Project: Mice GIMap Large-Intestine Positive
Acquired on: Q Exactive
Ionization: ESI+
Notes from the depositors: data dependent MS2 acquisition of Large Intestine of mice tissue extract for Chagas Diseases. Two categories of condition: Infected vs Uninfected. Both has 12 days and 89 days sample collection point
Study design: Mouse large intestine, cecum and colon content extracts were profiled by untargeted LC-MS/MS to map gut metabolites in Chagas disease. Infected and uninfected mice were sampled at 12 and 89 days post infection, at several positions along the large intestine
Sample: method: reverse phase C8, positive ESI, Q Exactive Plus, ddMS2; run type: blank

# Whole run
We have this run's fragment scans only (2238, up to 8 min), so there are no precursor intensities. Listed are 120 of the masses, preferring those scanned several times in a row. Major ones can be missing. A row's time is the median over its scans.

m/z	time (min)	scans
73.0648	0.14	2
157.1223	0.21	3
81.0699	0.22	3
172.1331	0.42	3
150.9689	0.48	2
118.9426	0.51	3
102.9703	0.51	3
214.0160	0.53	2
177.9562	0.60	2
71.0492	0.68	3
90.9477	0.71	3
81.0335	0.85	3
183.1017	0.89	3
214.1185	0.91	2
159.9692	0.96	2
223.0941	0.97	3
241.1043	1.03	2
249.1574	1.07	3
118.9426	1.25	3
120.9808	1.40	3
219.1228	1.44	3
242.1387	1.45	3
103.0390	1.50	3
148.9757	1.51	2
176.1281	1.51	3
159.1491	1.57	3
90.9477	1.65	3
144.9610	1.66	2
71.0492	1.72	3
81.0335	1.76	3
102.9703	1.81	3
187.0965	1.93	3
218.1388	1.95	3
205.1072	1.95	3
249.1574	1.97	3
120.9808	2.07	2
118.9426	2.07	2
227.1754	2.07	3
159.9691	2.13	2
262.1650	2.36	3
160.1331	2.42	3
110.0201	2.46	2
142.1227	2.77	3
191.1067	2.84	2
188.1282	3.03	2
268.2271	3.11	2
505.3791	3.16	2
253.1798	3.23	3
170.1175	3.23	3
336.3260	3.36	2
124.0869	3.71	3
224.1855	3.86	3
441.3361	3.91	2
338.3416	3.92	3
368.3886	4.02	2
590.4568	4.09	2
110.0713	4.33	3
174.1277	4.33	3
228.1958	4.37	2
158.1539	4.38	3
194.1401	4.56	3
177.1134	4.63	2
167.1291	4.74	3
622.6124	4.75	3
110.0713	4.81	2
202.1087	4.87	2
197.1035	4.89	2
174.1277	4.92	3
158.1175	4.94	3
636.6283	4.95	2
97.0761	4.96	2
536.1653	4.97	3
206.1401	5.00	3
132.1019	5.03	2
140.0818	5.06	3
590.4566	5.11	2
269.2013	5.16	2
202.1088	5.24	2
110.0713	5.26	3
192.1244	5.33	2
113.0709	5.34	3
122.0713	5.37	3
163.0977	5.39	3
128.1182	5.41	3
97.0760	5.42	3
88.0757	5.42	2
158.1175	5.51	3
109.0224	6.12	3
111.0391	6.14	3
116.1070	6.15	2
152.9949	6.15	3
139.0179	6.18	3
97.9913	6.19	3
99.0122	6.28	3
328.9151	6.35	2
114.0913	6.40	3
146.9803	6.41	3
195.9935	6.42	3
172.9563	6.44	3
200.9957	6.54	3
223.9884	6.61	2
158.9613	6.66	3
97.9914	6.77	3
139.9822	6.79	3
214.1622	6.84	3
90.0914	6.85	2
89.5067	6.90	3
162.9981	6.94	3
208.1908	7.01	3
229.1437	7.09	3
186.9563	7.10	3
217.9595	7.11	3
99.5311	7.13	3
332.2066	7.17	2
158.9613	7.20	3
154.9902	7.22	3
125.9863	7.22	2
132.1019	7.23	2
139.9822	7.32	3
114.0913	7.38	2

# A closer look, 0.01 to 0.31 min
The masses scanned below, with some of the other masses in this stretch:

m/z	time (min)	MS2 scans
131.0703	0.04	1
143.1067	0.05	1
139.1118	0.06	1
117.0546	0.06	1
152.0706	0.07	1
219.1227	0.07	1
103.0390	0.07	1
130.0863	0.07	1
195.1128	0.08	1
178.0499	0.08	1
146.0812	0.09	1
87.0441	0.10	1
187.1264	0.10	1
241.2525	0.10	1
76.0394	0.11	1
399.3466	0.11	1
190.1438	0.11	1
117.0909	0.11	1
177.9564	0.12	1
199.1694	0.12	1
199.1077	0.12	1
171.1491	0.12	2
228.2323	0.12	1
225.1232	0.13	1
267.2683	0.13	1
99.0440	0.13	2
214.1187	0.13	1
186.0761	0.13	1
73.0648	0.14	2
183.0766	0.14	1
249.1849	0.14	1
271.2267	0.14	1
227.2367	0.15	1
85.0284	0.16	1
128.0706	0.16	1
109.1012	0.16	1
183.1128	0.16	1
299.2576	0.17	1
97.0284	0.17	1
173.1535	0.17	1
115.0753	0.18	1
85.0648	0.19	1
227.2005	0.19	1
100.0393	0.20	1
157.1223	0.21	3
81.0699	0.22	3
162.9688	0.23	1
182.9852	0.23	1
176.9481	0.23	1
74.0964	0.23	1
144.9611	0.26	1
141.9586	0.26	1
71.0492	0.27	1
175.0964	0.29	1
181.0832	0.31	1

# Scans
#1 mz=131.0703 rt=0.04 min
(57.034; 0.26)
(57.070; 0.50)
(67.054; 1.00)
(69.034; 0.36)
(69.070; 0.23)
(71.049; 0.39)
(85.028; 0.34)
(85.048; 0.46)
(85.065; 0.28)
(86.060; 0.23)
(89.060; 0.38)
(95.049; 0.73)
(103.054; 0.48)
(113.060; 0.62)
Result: C6H11O3+ fits the precursor's mass; [M+H]+ of C6H10O3. Structure not assigned.
Peaks:
- 57.034 C3H5O+ loss of C3H6O2
- 57.070 C4H9+ loss of C2H2O3
- 67.054 C5H7+ loss of CH2O2 + H2O
- 69.034 C4H5O+ loss of C2H6O2
- 69.070 C5H9+ loss of CH2O3
- 71.049 C4H7O+ loss of C2H4O2
- 85.028 C4H5O2+ loss of C2H6O
- 85.065 C5H9O+ loss of CH2O2
- 89.060 C4H9O2+ loss of C2H2O
- 95.049 C6H7O+ loss of 2 H2O
- 113.060 C6H9O2+ loss of H2O

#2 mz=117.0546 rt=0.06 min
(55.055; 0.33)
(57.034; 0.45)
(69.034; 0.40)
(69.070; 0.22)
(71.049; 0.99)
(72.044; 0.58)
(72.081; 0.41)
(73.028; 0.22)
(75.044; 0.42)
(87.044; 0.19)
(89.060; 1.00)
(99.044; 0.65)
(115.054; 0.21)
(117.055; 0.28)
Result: C5H9O3+; most likely C5H8O3 as [M+H]+. No structure assigned. Confidence 0.92.
Peaks:
- 55.055 C4H7+ loss of CH2O3
- 57.034 C3H5O+ loss of C2H4O2
- 69.034 C4H5O+ loss of CH4O2
- 71.049 C4H7O+ loss of CH2O2
- 73.028 C3H5O2+ loss of C2H4O
- 75.044 C3H7O2+ loss of C2H2O
- 87.044 C4H7O2+ loss of CH2O
- 89.060 C4H9O2+ loss of CO
- 99.044 C5H7O2+ loss of H2O
- 117.055 C5H9O3+ precursor
Candidates for C5H8O3 [M+H]+, with the chance of each:
- 2-(hydroxymethyl)-2,3-dihydrofuran-3-ol, OCC1OC=CC1O, p=0.08
- 3,7-dioxabicyclo[4.1.0]heptan-5-ol, OC1COCC2OC12, p=0.04
- not listed, p=0.88

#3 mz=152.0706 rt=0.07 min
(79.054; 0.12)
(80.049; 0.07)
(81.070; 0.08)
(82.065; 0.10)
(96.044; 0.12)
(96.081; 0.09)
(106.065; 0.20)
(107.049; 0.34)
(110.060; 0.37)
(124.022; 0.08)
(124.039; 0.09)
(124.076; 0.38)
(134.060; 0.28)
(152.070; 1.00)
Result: Ion formula C8H10NO2+; adduct and structure open. Confidence 0.99.
Peaks:
- 79.054 C6H7+ loss of C2H3NO2
- 80.049 C5H6N+ loss of C3H4O2
- 81.070 C6H9+ loss of C2HNO2
- 82.065 C5H8N+ loss of C3H2O2
- 96.044 C5H6NO+ loss of C3H4O
- 96.081 C6H10N+ loss of C2O2
- 106.065 C7H8N+ loss of CH2O2
- 107.049 C7H7O+ loss of CH3NO
- 110.060 C6H8NO+ loss of C2H2O
- 124.039 C6H6NO2+ loss of C2H4
- 124.076 C7H10NO+ loss of CO
- 134.060 C8H8NO+ loss of H2O
- 152.070 C8H10NO2+ precursor

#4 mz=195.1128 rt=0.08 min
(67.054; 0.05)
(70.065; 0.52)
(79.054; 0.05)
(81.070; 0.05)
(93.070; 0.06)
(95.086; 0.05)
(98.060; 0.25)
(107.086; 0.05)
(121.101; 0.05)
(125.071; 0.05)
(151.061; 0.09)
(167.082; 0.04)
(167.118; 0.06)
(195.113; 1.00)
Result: Ion formula C10H15N2O2+; adduct and structure open. Confidence 0.97.
Peaks:
- 67.054 C5H7+
- 70.065 C4H8N+
- 79.054 C6H7+
- 81.070 C6H9+
- 93.070 C7H9+
- 95.086 C7H11+
- 98.060 C5H8NO+ loss of C5H7NO
- 107.086 C8H11+ loss of C2H4N2O2
- 121.101 C9H13+ loss of CH2N2O2
- 125.071 C6H9N2O+ loss of C4H6O
- 167.082 C8H11N2O2+ loss of C2H4
- 167.118 C9H15N2O+ loss of CO
- 195.113 C10H15N2O2+ precursor
Candidates for C10H14N2O2 [M+H]+, with the chance of each:
- O=C1C2CCCN2C(=O)C2CCCN12, p=0.44
- C=CCC1NC(=O)C2CCCN2C1=O, p=0.14
- not listed, p=0.42

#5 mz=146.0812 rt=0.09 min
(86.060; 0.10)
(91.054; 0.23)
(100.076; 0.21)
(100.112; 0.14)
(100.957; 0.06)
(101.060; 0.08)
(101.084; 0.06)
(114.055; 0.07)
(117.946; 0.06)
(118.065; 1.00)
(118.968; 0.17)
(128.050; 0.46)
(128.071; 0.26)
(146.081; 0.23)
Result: Tentative composition C6H12NO3+.

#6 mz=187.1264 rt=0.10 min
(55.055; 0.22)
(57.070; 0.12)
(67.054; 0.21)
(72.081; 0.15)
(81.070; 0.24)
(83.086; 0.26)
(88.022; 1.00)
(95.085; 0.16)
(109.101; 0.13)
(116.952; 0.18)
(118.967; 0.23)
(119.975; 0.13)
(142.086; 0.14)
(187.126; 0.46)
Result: [M+H]+ of C9H18N2S, probably 3-cyclohexyl-1,1-dimethylthiourea, CN(C)C(=S)NC1CCCCC1. A better scan would help confirm this. Confidence 0.73.
Peaks:
- 55.055 C4H7+
- 57.070 C4H9+
- 67.054 C5H7+
- 72.081 C4H10N+
- 81.070 C6H9+
- 83.086 C6H11+ (piece *C1CCCCC1)
- 88.022 C3H6NS+ loss of C6H13N
- 95.085 C7H11+ loss of C2H8N2S
- 109.101 C8H13+ loss of CH6N2S
- 187.126 C9H19N2S+ precursor
Candidates for C9H18N2S [M+H]+, with the chance of each:
- 3-cyclohexyl-1,1-dimethylthiourea, CN(C)C(=S)NC1CCCCC1, p=0.73
- not listed, p=0.27

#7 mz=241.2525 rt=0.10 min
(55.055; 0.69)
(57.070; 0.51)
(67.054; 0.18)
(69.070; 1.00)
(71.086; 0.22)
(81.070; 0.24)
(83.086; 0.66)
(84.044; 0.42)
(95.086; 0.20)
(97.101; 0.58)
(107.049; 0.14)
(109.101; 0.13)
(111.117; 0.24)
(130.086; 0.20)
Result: Ion formula C16H33O+; adduct and structure open. Confidence 1.00.
Peaks:
- 55.055 C4H7+
- 57.070 C4H9+
- 67.054 C5H7+
- 69.070 C5H9+
- 71.086 C5H11+
- 81.070 C6H9+
- 83.086 C6H11+
- 95.086 C7H11+
- 97.101 C7H13+
- 109.101 C8H13+
- 111.117 C8H15+

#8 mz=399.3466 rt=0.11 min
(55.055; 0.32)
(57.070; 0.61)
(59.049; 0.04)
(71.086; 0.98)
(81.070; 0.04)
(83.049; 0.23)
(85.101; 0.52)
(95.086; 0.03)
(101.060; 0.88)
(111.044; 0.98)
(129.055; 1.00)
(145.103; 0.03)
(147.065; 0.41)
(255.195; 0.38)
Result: Ion formula C24H47O4+; adduct and structure open. Confidence 1.00.
Peaks:
- 55.055 C4H7+
- 57.070 C4H9+
- 71.086 C5H11+
- 81.070 C6H9+
- 83.049 C5H7O+
- 85.101 C6H13+
- 101.060 C5H9O2+
- 111.044 C6H7O2+
- 129.055 C6H9O3+
- 147.065 C6H11O4+
- 255.195 C15H27O3+

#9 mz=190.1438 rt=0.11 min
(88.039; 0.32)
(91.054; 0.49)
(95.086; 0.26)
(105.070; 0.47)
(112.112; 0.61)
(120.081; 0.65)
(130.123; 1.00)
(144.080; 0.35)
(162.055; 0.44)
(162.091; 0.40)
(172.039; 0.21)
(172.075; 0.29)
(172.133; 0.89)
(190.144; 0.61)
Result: Ion formula C9H20NO3+; adduct and structure open. Confidence 0.92.
Peaks:
- 88.039 C3H6NO2+
- 91.054 C7H7+
- 95.086 C7H11+
- 105.070 C8H9+
- 112.112 C7H14N+ loss of C2H6O3
- 120.081 C8H10N+
- 130.123 C7H16NO+ loss of C2H4O2
- 172.133 C9H18NO2+ loss of H2O
- 190.144 C9H20NO3+ precursor

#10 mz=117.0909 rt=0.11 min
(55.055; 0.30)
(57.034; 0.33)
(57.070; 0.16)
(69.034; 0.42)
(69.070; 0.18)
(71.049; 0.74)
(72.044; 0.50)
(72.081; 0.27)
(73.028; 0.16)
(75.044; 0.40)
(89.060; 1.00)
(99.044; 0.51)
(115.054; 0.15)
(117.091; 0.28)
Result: C6H13O2+; most likely C6H12O2 as [M+H]+. No structure assigned. Confidence 0.94.
Peaks:
- 55.055 C4H7+ loss of C2H6O2
- 57.034 C3H5O+ loss of C3H8O
- 57.070 C4H9+ loss of C2H4O2
- 69.034 C4H5O+
- 69.070 C5H9+ loss of CH4O2
- 71.049 C4H7O+ loss of C2H6O
- 73.028 C3H5O2+ loss of C3H8
- 75.044 C3H7O2+ loss of C3H6
- 89.060 C4H9O2+ loss of C2H4
- 117.091 C6H13O2+ precursor
Candidates for C6H12O2 [M+H]+, with the chance of each:
- hexanoate, CCCCCC(=O)O, p=0.36
- 2-Methylvaleric Acid, CCCC(C)C(=O)O, p=0.11
- 4-Methylvaleric acid, CC(C)CCC(=O)O, p=0.05
- 2-ethylbutyric acid, CCC(CC)C(=O)O, p=0.04
- not listed, p=0.44

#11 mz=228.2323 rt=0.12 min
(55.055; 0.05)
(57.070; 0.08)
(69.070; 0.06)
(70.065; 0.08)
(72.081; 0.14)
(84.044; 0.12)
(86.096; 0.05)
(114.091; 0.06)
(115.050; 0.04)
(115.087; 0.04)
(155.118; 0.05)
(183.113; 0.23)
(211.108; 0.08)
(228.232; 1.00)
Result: Tentative composition C14H30NO+. Confidence 0.68.
Peaks:
- 55.055 C4H7+
- 57.070 C4H9+
- 69.070 C5H9+
- 70.065 C4H8N+
- 72.081 C4H10N+
- 86.096 C5H12N+
- 114.091 C6H12NO+
- 228.232 C14H30NO+ precursor

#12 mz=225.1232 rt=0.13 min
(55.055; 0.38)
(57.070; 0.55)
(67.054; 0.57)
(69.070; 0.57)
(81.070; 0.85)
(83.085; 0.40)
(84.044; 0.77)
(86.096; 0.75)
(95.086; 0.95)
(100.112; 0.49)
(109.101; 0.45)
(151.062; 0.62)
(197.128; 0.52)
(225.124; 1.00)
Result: Ion formula C11H17N2O3+; adduct and structure open. Confidence 0.95.
Peaks:
- 55.055 C4H7+
- 57.070 C4H9+
- 67.054 C5H7+
- 69.070 C5H9+
- 81.070 C6H9+
- 83.085 C6H11+
- 84.044 C4H6NO+
- 86.096 C5H12N+
- 95.086 C7H11+
- 100.112 C6H14N+
- 109.101 C8H13+
- 197.128 C10H17N2O2+ loss of CO
- 225.124 C11H17N2O3+ precursor

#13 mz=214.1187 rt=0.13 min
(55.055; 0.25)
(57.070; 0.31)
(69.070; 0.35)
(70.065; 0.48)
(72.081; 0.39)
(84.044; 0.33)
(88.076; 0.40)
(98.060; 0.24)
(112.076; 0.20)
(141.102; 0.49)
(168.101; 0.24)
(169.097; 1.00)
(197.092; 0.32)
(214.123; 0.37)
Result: Ion formula C9H16N3O3+; adduct and structure open. Confidence 0.98.
Peaks:
- 55.055 C4H7+
- 57.070 C4H9+
- 69.070 C5H9+
- 70.065 C4H8N+
- 72.081 C4H10N+
- 84.044 C4H6NO+
- 88.076 C4H10NO+
- 98.060 C5H8NO+
- 112.076 C6H10NO+
- 141.102 C7H13N2O+ loss of C2H3NO2
- 169.097 C8H13N2O2+ loss of CH3NO
- 197.092 C9H13N2O3+ loss of NH3

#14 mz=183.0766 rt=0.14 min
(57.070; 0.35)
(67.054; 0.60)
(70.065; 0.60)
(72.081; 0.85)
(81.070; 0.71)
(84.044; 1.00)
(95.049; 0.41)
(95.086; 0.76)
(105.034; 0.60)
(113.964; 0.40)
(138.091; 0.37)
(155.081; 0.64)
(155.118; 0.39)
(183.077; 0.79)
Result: Tentative composition C8H11N2O3+. Confidence 0.68.
Peaks:
- 57.070 C4H9+
- 67.054 C5H7+
- 70.065 C4H8N+
- 81.070 C6H9+
- 84.044 C4H6NO+ loss of C4H5NO2
- 95.049 C6H7O+ loss of C2H4N2O2
- 95.086 C7H11+ loss of CN2O3
- 105.034 C7H5O+ loss of CH6N2O2
- 155.081 C7H11N2O2+ loss of CO
- 183.077 C8H11N2O3+ precursor

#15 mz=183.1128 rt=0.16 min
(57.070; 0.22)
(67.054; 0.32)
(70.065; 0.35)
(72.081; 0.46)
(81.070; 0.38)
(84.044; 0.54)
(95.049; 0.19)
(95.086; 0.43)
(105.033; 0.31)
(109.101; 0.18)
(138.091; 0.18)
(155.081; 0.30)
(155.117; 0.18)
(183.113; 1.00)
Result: Ion formula C9H15N2O2+; adduct and structure open. Confidence 0.94.
Peaks:
- 57.070 C4H9+
- 67.054 C5H7+
- 70.065 C4H8N+
- 72.081 C4H10N+
- 81.070 C6H9+
- 84.044 C4H6NO+ loss of C5H9NO
- 95.049 C6H7O+ loss of C3H8N2O
- 95.086 C7H11+ loss of C2H4N2O2
- 105.033 C7H5O+
- 109.101 C8H13+ loss of CH2N2O2
- 138.091 C8H12NO+ loss of CH3NO
- 155.081 C7H11N2O2+ loss of C2H4
- 155.117 C8H15N2O+ loss of CO
- 183.113 C9H15N2O2+ precursor

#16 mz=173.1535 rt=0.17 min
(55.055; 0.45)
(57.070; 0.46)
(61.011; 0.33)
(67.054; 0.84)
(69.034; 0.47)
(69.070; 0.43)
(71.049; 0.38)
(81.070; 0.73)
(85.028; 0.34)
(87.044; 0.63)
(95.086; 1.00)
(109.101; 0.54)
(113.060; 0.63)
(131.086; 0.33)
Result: Small ions: 87.044 C4H7O2+, 71.049 C4H7O+, 69.070 C5H9+, 57.070 C4H9+, 55.055 C4H7+.

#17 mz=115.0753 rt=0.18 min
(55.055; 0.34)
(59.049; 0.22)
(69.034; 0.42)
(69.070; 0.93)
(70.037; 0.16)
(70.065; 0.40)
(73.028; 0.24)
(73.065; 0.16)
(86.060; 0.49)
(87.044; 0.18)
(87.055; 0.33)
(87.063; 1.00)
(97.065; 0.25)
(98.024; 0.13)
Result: Losses from the precursor: H2O to 97.065, CH2O2 to 69.070, C2H6O to 69.034, C2H4O2 to 55.055. Small ions: 97.065 C6H9O+, 87.055 C3H7N2O+, 87.044 C4H7O2+, 86.060 C4H8NO+, 73.065 C4H9O+, 73.028 C3H5O2+, 70.065 C4H8N+, 69.070 C5H9+, 69.034 C4H5O+, 59.049 C3H7O+, 55.055 C4H7+. Often a marker: 70.065 (proline immonium); isomers are possible.

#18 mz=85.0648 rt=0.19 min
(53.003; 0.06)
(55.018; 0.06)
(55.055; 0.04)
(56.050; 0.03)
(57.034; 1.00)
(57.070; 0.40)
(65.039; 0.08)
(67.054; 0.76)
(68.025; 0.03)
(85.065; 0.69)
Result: Ion formula C5H9O+; adduct and structure open. May be an in-source fragment. Confidence 0.98.
Peaks:
- 55.018 C3H3O+ loss of C2H6
- 55.055 C4H7+ loss of CH2O
- 57.034 C3H5O+ loss of C2H4
- 57.070 C4H9+ loss of CO
- 67.054 C5H7+ loss of H2O
- 85.065 C5H9O+ precursor

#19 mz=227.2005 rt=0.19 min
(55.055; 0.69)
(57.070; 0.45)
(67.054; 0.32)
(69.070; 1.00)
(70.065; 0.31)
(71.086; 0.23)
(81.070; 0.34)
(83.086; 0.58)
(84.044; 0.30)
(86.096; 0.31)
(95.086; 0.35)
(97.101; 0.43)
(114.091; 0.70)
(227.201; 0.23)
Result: Small ions: 97.101 C7H13+, 95.086 C7H11+, 83.086 C6H11+, 81.070 C6H9+, 71.086 C5H11+, 69.070 C5H9+, 67.054 C5H7+, 57.070 C4H9+, 55.055 C4H7+.

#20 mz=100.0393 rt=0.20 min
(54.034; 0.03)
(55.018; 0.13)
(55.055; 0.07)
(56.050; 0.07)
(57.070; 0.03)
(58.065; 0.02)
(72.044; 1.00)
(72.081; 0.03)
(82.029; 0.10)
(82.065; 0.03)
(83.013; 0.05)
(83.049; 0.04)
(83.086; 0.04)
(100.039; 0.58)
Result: Ion formula C4H6NO2+; adduct and structure open. Confidence 1.00.
Peaks:
- 55.018 C3H3O+ loss of CH3NO
- 56.050 C3H6N+ loss of CO2
- 72.044 C3H6NO+ loss of CO
- 82.029 C4H4NO+ loss of H2O
- 83.013 C4H3O2+ loss of NH3
- 100.039 C4H6NO2+ precursor

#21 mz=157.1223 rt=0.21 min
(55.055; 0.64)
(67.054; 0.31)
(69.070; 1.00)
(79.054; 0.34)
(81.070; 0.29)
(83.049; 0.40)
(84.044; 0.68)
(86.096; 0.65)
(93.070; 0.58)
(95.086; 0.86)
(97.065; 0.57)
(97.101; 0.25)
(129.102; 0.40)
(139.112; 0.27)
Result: Losses from the precursor: H2O to 139.112, C2H4O2 to 97.101. Small ions: 139.112 C9H15O+, 129.102 C6H13N2O+, 97.101 C7H13+, 97.065 C6H9O+, 95.086 C7H11+, 86.096 C5H12N+, 84.044 C4H6NO+, 83.049 C5H7O+, 81.070 C6H9+, 69.070 C5H9+, 67.054 C5H7+, 55.055 C4H7+. Often a marker: 86.096 (leucine or isoleucine immonium), 84.044 (glutamate or glutamine fragment); isomers are possible.

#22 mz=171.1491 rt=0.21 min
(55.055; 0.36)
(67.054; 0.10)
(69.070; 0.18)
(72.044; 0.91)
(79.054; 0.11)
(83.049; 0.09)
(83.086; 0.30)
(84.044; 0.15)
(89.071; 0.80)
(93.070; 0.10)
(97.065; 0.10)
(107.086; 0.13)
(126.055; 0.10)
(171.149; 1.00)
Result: C9H19N2O+; most likely C9H18N2O as [M+H]+. No structure assigned. Confidence 0.88.
Peaks:
- 55.055 C4H7+
- 67.054 C5H7+
- 69.070 C5H9+
- 72.044 C3H6NO+ loss of C6H13N
- 79.054 C6H7+
- 83.049 C5H7O+ loss of C4H12N2
- 83.086 C6H11+ loss of C3H8N2O
- 84.044 C4H6NO+ loss of C5H13N
- 89.071 C3H9N2O+ loss of C6H10
- 93.070 C7H9+
- 97.065 C6H9O+ loss of C3H10N2
- 107.086 C8H11+
- 171.149 C9H19N2O+ precursor
Candidates for C9H18N2O [M+H]+, with the chance of each:
- 3-Cyclohexyl-1,1-dimethylurea, CN(C)C(=O)NC1CCCCC1, p=0.22
- not listed, p=0.78

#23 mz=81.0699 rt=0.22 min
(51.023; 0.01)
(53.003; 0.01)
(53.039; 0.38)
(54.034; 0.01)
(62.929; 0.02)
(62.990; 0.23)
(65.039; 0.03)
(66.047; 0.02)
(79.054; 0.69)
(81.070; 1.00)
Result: Ion formula C6H9+; adduct and structure open.

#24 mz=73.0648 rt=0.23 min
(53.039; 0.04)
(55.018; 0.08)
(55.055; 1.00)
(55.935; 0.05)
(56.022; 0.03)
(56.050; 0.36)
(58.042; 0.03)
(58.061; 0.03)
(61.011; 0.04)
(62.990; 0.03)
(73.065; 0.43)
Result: C4H9O+; most likely C4H8O as [M+H]+. No structure assigned. Confidence 0.95.
Peaks:
- 55.055 C4H7+ loss of H2O
- 73.065 C4H9O+ precursor
Candidates for C4H8O [M+H]+, with the chance of each:
- 2-methylpropanal, CC(C)C=O, p=0.39
- Butanone, CCC(C)=O, p=0.11
- not listed, p=0.50

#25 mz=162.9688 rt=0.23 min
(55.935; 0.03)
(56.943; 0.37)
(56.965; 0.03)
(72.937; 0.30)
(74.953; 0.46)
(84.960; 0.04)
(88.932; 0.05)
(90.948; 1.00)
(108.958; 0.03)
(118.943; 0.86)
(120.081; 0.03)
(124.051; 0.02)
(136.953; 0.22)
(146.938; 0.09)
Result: Likely inorganic or metal-containing ion. Confidence 0.80.

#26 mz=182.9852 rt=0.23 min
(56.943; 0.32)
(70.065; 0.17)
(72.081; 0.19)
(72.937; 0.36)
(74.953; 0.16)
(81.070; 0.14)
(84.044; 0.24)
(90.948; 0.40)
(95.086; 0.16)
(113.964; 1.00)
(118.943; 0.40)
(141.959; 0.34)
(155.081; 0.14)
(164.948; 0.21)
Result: Likely inorganic or metal-containing ion. Confidence 0.80.

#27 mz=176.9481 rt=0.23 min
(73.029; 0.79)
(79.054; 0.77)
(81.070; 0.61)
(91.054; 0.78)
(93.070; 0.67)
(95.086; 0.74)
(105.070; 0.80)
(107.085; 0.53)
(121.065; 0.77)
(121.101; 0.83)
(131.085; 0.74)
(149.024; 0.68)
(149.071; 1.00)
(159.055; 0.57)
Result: No annotation.

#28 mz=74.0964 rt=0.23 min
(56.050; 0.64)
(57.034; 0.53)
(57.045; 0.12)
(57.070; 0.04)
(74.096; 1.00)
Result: Tentative composition C4H12N+. May be an in-source fragment.

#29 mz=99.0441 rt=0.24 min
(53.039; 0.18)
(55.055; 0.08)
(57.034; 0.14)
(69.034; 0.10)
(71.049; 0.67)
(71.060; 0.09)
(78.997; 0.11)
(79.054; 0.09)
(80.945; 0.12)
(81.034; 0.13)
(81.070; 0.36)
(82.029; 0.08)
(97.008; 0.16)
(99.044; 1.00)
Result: Ion formula C5H7O2+; adduct and structure open. Confidence 0.98.
Peaks:
- 53.039 C4H5+ loss of CH2O2
- 55.055 C4H7+ loss of CO2
- 57.034 C3H5O+ loss of C2H2O
- 69.034 C4H5O+ loss of CH2O
- 71.049 C4H7O+ loss of CO
- 81.034 C5H5O+ loss of H2O
- 99.044 C5H7O2+ precursor

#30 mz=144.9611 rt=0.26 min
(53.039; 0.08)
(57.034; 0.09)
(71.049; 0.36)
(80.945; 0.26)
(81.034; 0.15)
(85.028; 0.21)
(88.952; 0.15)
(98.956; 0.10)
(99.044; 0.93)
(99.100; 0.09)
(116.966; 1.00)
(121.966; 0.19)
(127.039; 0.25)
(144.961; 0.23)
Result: Losses from the precursor: CO to 116.966, CH2O2 + H2O to 80.945.

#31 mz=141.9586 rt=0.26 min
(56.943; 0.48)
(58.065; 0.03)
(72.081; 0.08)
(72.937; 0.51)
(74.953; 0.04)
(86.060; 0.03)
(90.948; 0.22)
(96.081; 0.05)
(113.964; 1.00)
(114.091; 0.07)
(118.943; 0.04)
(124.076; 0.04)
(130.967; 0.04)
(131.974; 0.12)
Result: Likely inorganic or metal-containing ion. Confidence 0.80.

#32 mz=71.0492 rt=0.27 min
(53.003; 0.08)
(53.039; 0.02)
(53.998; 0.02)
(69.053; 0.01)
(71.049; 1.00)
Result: C4H7O+; most likely C4H6O as [M+H]+. No structure assigned.

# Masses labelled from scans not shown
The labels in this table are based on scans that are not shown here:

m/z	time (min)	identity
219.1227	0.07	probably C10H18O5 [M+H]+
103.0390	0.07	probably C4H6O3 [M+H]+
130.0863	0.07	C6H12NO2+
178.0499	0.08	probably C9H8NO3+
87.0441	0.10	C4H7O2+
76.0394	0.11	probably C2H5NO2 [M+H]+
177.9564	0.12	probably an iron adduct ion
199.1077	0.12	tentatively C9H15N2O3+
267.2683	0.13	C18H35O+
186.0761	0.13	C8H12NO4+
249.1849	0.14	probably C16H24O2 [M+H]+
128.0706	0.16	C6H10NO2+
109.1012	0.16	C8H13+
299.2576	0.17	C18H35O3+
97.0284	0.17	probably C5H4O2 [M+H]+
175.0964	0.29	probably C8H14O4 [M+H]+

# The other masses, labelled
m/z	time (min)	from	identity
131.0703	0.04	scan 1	probably C6H10O3 [M+H]+
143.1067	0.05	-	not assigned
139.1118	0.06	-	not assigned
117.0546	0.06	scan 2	probably C5H8O3 [M+H]+
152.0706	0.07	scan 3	C8H10NO2+
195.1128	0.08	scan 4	C10H15N2O2+
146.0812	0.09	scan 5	tentatively C6H12NO3+
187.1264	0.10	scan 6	likely 3-cyclohexyl-1,1-dimethylthiourea, C9H18N2S [M+H]+
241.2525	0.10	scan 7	C16H33O+
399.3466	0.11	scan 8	C24H47O4+
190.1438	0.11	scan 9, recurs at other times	C9H20NO3+ (perhaps background, or a peak's tail)
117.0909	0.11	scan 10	probably C6H12O2 [M+H]+
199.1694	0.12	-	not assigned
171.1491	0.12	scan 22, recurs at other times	probably C9H18N2O [M+H]+ (perhaps background, or a peak's tail)
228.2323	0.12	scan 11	tentatively C14H30NO+
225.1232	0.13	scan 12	C11H17N2O3+
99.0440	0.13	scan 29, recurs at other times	C5H7O2+ (perhaps background, or a peak's tail)
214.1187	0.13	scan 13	C9H16N3O3+
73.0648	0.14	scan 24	probably C4H8O [M+H]+
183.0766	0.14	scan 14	tentatively C8H11N2O3+
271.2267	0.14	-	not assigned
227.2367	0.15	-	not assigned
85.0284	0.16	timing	probably [M+H-H2O]+ of the molecule that gives 103.0390 (C4H6O3)
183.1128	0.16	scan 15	C9H15N2O2+
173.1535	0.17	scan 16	not assigned
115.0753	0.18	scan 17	not assigned
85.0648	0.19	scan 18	probably C5H9O+
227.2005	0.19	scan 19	not assigned
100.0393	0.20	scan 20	C4H6NO2+
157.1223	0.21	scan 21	not assigned
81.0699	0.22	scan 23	probably C6H9+
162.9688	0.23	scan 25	probably an inorganic or metal-containing ion
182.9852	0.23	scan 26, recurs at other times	probably an inorganic or metal-containing ion (perhaps background, or a peak's tail)
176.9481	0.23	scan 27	not assigned
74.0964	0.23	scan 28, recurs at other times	tentatively C4H12N+ (perhaps background, or a peak's tail)
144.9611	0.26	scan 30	not assigned
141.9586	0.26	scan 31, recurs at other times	probably an inorganic or metal-containing ion (perhaps background, or a peak's tail)
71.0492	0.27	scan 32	probably C4H6O [M+H]+
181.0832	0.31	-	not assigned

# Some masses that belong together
- At 0.07 min, 2 masses probably come from one molecule, C4H6O3: 103.0390 [M+H]+ and 85.0284 [M+H-H2O]+.